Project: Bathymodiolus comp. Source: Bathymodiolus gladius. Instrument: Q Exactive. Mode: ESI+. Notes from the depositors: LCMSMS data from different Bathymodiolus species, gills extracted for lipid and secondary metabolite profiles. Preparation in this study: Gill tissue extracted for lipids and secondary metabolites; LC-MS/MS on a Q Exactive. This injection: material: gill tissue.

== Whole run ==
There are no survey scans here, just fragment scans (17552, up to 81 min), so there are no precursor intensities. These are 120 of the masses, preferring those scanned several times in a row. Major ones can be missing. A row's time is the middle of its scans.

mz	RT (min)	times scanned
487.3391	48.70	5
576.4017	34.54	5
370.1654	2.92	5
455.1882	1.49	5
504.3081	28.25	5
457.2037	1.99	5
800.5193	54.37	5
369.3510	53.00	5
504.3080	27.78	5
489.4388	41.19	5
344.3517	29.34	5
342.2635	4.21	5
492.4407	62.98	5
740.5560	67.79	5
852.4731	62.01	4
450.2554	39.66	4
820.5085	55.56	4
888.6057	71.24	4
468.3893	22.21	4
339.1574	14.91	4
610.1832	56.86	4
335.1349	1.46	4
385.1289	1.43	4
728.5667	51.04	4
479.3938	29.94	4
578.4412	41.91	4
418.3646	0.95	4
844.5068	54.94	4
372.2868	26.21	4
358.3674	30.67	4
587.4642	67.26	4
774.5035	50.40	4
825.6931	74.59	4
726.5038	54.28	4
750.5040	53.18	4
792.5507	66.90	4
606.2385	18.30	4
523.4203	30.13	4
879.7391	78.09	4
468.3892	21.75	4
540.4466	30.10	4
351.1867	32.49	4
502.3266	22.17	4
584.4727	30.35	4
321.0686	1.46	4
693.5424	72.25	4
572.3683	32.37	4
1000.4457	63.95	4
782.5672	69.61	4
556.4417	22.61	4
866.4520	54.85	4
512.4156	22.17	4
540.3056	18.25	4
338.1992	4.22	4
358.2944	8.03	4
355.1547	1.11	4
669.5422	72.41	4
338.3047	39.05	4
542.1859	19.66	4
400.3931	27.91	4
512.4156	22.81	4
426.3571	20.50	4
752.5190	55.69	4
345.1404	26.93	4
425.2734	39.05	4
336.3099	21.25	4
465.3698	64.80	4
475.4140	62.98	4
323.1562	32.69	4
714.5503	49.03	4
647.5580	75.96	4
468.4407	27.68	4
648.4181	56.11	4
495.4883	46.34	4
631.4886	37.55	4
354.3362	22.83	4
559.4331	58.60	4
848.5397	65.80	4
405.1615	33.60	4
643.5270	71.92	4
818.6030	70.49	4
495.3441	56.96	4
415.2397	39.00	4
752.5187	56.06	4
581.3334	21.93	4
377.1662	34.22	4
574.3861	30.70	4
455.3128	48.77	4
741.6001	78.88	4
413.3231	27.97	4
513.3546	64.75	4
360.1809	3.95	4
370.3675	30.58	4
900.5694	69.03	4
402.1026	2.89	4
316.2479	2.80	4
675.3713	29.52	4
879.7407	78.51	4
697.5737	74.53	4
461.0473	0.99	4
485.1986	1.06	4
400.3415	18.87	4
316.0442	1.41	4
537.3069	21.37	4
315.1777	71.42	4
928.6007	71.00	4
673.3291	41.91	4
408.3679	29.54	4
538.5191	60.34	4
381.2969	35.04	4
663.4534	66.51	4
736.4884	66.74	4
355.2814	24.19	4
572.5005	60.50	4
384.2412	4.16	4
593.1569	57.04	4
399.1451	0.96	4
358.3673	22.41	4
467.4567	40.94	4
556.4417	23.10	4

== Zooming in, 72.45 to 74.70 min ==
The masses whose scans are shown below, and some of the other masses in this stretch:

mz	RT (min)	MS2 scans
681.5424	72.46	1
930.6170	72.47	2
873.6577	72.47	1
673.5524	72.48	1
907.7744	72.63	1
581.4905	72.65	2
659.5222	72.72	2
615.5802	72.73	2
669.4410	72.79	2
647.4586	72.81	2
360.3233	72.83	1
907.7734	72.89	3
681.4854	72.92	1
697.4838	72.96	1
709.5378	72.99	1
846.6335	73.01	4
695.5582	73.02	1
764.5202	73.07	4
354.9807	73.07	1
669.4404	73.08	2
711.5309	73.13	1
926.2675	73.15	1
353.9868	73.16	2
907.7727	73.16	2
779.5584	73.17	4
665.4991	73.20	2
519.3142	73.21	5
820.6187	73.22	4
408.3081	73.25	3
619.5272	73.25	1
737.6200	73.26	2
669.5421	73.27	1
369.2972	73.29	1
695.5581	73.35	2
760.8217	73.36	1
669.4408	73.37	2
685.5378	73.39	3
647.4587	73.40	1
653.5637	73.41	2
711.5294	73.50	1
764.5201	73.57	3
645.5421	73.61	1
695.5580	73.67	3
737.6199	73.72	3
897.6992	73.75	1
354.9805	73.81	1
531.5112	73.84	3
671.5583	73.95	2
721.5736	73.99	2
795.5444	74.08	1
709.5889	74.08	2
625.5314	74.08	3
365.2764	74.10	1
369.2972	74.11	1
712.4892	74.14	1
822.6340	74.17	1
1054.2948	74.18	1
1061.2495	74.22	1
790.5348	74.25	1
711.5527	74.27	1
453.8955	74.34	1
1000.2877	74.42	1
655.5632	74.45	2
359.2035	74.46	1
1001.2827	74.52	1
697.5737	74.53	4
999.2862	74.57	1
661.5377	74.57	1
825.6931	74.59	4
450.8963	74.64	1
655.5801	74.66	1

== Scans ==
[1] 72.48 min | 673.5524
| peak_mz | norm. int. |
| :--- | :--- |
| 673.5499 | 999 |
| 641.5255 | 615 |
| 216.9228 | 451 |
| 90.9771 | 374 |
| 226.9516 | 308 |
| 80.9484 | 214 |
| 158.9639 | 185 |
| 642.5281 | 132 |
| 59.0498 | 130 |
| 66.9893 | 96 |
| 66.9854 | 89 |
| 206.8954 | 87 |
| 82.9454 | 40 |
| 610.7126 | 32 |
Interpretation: Reads as inorganic or metal-containing ion. Estimated probability 0.80.

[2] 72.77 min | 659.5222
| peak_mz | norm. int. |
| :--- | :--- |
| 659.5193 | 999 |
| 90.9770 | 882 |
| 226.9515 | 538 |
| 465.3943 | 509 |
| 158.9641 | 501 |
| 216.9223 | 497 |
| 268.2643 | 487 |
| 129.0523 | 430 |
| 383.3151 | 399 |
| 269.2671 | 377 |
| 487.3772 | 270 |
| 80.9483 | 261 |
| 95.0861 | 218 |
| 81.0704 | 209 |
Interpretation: By mass alone: 95.0861 C7H11+, 81.0704 C6H9+.

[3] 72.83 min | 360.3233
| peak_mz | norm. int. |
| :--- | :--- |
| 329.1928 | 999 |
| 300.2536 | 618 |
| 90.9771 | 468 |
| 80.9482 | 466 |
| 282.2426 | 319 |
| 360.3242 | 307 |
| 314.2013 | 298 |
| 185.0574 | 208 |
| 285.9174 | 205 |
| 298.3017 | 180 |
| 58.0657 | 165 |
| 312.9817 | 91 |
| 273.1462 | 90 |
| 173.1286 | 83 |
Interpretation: By mass alone: 173.1286 C8H17N2O2+, 58.0657 C3H8N+.

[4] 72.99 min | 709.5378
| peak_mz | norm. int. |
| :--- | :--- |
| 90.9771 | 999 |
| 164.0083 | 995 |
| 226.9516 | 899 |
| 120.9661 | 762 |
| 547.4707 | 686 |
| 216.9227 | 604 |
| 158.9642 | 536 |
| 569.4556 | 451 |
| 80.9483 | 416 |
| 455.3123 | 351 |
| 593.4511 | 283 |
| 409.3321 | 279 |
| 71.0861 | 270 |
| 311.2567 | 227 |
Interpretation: By mass alone: 71.0861 C5H11+.

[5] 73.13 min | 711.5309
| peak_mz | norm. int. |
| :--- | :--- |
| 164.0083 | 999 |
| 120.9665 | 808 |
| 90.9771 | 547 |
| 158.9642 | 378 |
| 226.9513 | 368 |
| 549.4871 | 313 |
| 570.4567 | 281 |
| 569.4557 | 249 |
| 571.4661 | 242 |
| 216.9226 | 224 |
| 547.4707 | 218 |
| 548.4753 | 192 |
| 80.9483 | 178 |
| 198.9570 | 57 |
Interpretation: Unassigned.

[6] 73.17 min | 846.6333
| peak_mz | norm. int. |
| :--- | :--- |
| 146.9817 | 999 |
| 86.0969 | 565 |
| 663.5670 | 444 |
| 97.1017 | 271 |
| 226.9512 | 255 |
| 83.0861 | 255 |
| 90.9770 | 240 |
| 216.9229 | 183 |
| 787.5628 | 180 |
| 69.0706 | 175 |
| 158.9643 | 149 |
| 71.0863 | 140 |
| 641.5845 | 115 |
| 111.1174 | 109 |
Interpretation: Ion formula probably C48H90NNaO7P+. The call may need more than this one scan. Estimated probability 0.71.
Peak assignments: m/z 69.0706 C5H9+; m/z 71.0863 C5H11+; m/z 83.0861 C6H11+; m/z 86.0969 C5H12N+; m/z 97.1017 C7H13+; m/z 111.1174 C8H15+; m/z 146.9817 C2H5NaO4P+; m/z 641.5845 C41H78NaO3+; m/z 787.5628 C45H81NaO7P+ (C3H9N lost)

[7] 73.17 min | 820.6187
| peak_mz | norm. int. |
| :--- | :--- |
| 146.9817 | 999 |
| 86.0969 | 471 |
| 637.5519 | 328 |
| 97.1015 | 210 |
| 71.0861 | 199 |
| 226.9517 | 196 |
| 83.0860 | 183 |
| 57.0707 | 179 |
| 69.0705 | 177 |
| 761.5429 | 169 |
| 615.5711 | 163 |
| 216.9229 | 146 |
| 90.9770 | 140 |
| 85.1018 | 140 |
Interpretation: A weak lead: PC O-38:3, C46H88NO7P, [M+Na]+. Estimated probability 0.55.
Peak assignments: m/z 57.0707 C4H9+; m/z 69.0705 C5H9+; m/z 71.0861 C5H11+; m/z 83.0860 C6H11+; m/z 85.1018 C6H13+; m/z 86.0969 C5H12N+; m/z 97.1015 C7H13+; m/z 146.9817 C2H5NaO4P+

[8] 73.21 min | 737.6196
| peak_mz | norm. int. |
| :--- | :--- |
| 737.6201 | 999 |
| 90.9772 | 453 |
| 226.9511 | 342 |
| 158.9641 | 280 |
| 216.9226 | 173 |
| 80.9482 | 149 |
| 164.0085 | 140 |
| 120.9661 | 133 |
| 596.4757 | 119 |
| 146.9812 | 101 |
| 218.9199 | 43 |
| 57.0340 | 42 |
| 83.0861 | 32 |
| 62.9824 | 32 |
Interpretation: By mass alone: 83.0861 C6H11+, 57.0340 C3H5O+.

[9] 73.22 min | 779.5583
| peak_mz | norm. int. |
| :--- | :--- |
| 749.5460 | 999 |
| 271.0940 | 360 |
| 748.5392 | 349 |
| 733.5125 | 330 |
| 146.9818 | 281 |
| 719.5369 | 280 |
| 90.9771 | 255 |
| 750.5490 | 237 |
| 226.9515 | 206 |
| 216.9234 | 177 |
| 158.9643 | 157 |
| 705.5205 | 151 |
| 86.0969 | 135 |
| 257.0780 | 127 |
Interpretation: By mass alone: 86.0969 C5H12N+.

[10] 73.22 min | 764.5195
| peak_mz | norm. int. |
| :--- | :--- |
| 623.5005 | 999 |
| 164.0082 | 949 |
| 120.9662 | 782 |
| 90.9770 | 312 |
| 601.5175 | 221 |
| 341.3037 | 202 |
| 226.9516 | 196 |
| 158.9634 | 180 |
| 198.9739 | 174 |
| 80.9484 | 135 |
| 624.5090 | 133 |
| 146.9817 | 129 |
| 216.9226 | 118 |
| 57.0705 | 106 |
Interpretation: Ion formula probably C41H76NNaO8P+.

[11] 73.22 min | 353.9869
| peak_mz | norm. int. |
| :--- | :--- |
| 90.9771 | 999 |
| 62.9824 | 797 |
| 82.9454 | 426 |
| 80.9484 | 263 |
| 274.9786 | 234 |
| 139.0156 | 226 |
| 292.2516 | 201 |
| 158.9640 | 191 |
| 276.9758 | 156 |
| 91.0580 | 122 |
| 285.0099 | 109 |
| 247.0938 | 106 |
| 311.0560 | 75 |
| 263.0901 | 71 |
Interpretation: Reads as inorganic or metal-containing ion. Estimated probability 0.80.

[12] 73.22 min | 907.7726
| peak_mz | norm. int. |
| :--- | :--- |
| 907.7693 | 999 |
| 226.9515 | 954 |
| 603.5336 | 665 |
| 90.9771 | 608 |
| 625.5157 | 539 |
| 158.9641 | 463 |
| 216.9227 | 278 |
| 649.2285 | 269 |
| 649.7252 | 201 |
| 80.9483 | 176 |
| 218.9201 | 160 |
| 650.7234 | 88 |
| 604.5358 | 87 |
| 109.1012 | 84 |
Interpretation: By mass alone: 109.1012 C8H13+.

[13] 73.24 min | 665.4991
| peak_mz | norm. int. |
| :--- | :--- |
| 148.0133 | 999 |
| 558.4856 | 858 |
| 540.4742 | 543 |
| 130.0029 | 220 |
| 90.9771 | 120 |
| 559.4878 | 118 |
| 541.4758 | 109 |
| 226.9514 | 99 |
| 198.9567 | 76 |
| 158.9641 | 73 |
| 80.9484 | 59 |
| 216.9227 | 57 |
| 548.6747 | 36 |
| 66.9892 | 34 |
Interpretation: Ion formula probably C36H71N2NaO5P+. This ion alone may not settle the call.

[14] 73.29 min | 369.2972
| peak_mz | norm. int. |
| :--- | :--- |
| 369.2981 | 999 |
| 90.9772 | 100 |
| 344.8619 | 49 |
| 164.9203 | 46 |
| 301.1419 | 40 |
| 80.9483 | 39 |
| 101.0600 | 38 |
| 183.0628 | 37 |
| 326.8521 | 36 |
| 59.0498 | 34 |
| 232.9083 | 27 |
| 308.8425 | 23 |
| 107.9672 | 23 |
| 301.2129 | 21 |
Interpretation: By mass alone: 101.0600 C5H9O2+, 59.0498 C3H7O+.

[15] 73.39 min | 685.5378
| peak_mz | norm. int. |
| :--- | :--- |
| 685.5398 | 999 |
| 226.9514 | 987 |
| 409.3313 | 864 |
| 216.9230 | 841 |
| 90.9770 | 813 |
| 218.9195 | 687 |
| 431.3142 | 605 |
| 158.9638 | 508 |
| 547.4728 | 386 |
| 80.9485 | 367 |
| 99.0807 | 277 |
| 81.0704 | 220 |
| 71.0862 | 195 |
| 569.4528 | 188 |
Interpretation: Ion formula probably C41H74NaO6+. This scan alone may not settle the call.

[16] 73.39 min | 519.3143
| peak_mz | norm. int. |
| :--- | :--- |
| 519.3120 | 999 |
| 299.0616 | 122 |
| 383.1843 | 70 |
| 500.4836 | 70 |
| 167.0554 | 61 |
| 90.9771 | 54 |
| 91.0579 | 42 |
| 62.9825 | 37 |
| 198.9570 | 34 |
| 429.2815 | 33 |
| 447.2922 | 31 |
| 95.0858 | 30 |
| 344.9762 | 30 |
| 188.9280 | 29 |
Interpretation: By mass alone: 95.0858 C7H11+.

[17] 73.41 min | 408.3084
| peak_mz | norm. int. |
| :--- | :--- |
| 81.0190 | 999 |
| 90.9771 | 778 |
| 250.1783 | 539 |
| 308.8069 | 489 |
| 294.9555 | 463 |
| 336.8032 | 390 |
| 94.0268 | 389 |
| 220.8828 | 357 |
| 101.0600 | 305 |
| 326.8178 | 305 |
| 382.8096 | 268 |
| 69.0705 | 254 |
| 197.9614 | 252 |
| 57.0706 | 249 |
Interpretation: By mass alone: 101.0600 C5H9O2+, 69.0705 C5H9+, 57.0706 C4H9+.

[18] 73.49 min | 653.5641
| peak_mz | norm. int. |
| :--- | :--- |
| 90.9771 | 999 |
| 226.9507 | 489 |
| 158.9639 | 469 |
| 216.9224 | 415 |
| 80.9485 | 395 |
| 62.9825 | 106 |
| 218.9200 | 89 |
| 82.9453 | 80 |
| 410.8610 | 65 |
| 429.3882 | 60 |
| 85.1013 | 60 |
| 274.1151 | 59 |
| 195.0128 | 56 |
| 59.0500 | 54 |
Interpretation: Reads as inorganic or metal-containing ion. Estimated probability 0.80.

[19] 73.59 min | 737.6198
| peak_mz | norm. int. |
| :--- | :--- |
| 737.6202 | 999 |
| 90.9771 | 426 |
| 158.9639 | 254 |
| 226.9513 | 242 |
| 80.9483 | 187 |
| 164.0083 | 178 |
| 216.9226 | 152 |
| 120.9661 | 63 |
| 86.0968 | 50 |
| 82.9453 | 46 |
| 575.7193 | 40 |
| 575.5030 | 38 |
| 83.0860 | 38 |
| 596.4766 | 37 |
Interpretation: By mass alone: 86.0968 C5H12N+, 83.0860 C6H11+.

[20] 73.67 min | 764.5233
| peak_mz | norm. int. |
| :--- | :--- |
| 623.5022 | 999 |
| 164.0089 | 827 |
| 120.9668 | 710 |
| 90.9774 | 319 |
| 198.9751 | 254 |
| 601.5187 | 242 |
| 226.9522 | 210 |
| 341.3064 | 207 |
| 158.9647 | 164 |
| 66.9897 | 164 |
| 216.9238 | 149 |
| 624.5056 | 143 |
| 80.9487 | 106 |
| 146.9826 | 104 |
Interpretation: Likely formula C41H76NO8P ([M+Na]+, ion C41H76NNaO8P+). Estimated probability 0.91. Likely class: Glycerophospholipids.
Peak assignments: m/z 146.9826 C2H5NaO4P+; m/z 164.0089 C2H8NNaO4P+; m/z 341.3064 C21H41O3+; m/z 623.5022 C39H68NaO4+ (C2H8NO4P lost)

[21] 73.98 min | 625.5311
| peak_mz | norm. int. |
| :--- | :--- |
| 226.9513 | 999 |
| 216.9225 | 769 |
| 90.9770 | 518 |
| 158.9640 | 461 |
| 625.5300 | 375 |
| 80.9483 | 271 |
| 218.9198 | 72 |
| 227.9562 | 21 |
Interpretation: Reads as inorganic or metal-containing ion. Estimated probability 0.80.

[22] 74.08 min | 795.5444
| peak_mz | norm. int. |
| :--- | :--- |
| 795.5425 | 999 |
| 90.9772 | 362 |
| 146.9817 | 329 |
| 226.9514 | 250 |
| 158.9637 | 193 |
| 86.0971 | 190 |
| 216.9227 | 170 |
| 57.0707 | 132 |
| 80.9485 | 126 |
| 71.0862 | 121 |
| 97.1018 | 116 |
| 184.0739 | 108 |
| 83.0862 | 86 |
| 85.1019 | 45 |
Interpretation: By mass alone: 97.1018 C7H13+, 86.0971 C5H12N+, 85.1019 C6H13+, 83.0862 C6H11+, 71.0862 C5H11+.

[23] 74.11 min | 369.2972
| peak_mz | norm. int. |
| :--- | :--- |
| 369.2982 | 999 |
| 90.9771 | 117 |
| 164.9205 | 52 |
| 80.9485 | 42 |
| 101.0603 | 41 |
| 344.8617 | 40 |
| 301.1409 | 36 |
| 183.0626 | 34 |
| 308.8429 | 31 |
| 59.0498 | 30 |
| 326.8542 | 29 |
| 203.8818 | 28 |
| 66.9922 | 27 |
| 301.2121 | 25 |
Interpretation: By mass alone: 101.0603 C5H9O2+, 59.0498 C3H7O+.

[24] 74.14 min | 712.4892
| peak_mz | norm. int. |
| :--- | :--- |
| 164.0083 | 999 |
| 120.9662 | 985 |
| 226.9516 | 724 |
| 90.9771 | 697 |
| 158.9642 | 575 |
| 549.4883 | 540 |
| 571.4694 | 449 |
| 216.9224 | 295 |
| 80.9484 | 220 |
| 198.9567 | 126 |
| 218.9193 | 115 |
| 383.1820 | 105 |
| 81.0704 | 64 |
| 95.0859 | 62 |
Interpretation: Likely formula C37H72NO8P ([M+Na]+, ion C37H72NNaO8P+). Much of the strong signal is not assigned to this ion.

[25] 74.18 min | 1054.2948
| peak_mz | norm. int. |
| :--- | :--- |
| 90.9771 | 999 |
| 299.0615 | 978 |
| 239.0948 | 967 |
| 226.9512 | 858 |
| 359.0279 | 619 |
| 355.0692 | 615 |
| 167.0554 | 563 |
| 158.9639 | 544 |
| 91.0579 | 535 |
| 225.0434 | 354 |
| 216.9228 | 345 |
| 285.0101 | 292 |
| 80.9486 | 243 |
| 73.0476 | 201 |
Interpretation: Reads as siloxane background ion. Estimated probability 0.95.

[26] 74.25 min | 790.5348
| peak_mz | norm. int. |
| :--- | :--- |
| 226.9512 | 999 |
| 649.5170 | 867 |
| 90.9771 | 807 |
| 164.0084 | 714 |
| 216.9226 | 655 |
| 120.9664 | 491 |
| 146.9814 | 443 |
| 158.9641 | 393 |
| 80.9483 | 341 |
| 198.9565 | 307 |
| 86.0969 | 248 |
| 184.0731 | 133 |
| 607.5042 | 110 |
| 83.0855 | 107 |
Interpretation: Ion formula probably C43H78NNaO8P+. Much of the strong signal is not assigned to this ion.

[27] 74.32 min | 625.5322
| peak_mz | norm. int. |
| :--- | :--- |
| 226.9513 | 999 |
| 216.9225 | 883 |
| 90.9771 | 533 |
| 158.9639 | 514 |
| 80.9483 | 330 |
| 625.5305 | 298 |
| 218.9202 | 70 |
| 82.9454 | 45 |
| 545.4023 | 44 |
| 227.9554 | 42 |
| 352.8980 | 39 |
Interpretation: Reads as inorganic or metal-containing ion. Estimated probability 0.80.

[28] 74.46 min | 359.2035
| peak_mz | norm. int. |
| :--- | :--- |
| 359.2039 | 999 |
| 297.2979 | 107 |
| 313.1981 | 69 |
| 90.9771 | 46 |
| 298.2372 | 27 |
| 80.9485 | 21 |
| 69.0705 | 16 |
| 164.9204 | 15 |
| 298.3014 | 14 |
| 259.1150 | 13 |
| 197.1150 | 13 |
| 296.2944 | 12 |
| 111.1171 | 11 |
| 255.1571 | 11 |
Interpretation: Mass differences fit CH2O2 to 313.1981. By mass alone: 111.1171 C8H15+, 69.0705 C5H9+.

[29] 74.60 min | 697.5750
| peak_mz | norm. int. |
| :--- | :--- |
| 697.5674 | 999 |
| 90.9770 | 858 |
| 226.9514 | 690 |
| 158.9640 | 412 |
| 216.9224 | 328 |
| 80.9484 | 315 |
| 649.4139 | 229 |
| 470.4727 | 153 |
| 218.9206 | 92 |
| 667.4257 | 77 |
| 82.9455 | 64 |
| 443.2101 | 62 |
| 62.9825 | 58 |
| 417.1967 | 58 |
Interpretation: Reads as inorganic or metal-containing ion. Estimated probability 0.80.

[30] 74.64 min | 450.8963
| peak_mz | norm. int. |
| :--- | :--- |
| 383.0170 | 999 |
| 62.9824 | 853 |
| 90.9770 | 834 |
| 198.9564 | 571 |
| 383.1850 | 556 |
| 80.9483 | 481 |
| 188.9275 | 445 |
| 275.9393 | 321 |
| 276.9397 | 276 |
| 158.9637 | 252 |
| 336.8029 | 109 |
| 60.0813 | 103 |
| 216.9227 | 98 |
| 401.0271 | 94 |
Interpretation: Reads as inorganic or metal-containing ion. Estimated probability 0.80.

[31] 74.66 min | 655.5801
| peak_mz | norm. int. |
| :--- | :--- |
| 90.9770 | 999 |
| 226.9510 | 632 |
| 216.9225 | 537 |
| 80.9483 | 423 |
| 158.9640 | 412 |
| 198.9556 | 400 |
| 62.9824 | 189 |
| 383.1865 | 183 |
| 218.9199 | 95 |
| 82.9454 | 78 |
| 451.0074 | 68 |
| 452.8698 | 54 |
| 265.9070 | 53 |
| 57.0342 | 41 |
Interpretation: Reads as inorganic or metal-containing ion. Estimated probability 0.65.

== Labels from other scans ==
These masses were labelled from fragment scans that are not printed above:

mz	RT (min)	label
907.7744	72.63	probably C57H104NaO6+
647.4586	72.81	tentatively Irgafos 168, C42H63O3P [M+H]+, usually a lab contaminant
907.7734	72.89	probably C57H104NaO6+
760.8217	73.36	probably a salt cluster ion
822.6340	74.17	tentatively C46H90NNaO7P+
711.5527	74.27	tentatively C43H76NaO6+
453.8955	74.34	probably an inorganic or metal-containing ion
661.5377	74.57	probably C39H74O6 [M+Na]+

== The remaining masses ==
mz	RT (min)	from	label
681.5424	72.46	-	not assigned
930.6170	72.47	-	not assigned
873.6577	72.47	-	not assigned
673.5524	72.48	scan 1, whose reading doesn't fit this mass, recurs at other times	not assigned (perhaps background, or a peak's tail)
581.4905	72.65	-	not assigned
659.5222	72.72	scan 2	not assigned
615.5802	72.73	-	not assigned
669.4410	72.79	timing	probably [M+Na]+ of the molecule that gives 647.4586 (tentatively Irgafos 168), usually a lab contaminant
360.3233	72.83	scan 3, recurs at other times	not assigned (perhaps background, or a peak's tail)
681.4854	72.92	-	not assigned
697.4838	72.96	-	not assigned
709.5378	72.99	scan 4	not assigned
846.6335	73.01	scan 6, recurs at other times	tentatively C48H90NNaO7P+ (perhaps background, or a peak's tail)
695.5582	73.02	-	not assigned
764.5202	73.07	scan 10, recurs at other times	tentatively C41H76NNaO8P+ (perhaps background, or a peak's tail)
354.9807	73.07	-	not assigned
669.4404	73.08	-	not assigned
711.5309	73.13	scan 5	not assigned
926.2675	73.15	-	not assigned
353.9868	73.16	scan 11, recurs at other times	probably an inorganic or metal-containing ion (perhaps background, or a peak's tail)
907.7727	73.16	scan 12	not assigned
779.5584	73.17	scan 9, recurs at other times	not assigned (perhaps background, or a peak's tail)
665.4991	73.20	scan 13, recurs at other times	tentatively C36H71N2NaO5P+ (perhaps background, or a peak's tail)
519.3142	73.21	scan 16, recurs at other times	not assigned (perhaps background, or a peak's tail)
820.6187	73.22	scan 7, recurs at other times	tentatively PC O-38:3, C46H88NO7P [M+Na]+ (perhaps background, or a peak's tail)
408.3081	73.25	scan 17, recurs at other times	not assigned (perhaps background, or a peak's tail)
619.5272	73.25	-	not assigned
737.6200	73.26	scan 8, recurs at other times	not assigned (perhaps background, or a peak's tail)
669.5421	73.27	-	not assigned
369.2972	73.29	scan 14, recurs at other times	not assigned (perhaps background, or a peak's tail)
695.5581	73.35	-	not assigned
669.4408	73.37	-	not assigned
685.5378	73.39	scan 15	tentatively C41H74NaO6+
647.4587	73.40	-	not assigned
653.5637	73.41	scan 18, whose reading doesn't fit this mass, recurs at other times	not assigned (perhaps background, or a peak's tail)
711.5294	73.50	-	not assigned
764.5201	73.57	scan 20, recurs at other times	probably C41H76NO8P [M+Na]+ (perhaps background, or a peak's tail)
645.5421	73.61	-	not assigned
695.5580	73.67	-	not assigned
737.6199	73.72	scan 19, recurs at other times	not assigned (perhaps background, or a peak's tail)
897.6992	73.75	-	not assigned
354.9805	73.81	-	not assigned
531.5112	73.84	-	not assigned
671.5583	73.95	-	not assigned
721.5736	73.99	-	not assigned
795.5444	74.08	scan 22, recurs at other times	not assigned (perhaps background, or a peak's tail)
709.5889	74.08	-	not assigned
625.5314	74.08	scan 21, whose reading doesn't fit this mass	not assigned
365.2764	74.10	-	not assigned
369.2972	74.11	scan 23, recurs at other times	not assigned (perhaps background, or a peak's tail)
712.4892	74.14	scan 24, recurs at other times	probably C37H72NO8P [M+Na]+ (the spectrum may be mixed) (perhaps background, or a peak's tail)
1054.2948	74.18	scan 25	probably a siloxane background ion
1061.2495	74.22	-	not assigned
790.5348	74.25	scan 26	tentatively C43H78NNaO8P+ (the spectrum may be mixed)
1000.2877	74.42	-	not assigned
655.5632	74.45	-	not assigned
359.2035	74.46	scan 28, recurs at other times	not assigned (perhaps background, or a peak's tail)
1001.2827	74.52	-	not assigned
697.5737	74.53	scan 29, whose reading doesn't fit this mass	not assigned
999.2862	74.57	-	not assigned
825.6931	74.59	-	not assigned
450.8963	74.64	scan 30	probably an inorganic or metal-containing ion
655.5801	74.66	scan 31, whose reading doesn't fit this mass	not assigned

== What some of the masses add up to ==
- At 72.81 min, 2 masses probably come from one molecule, tentatively Irgafos 168 (C42H63O3P), usually a lab contaminant: 647.4586 [M+H]+ and 669.4410 [M+Na]+.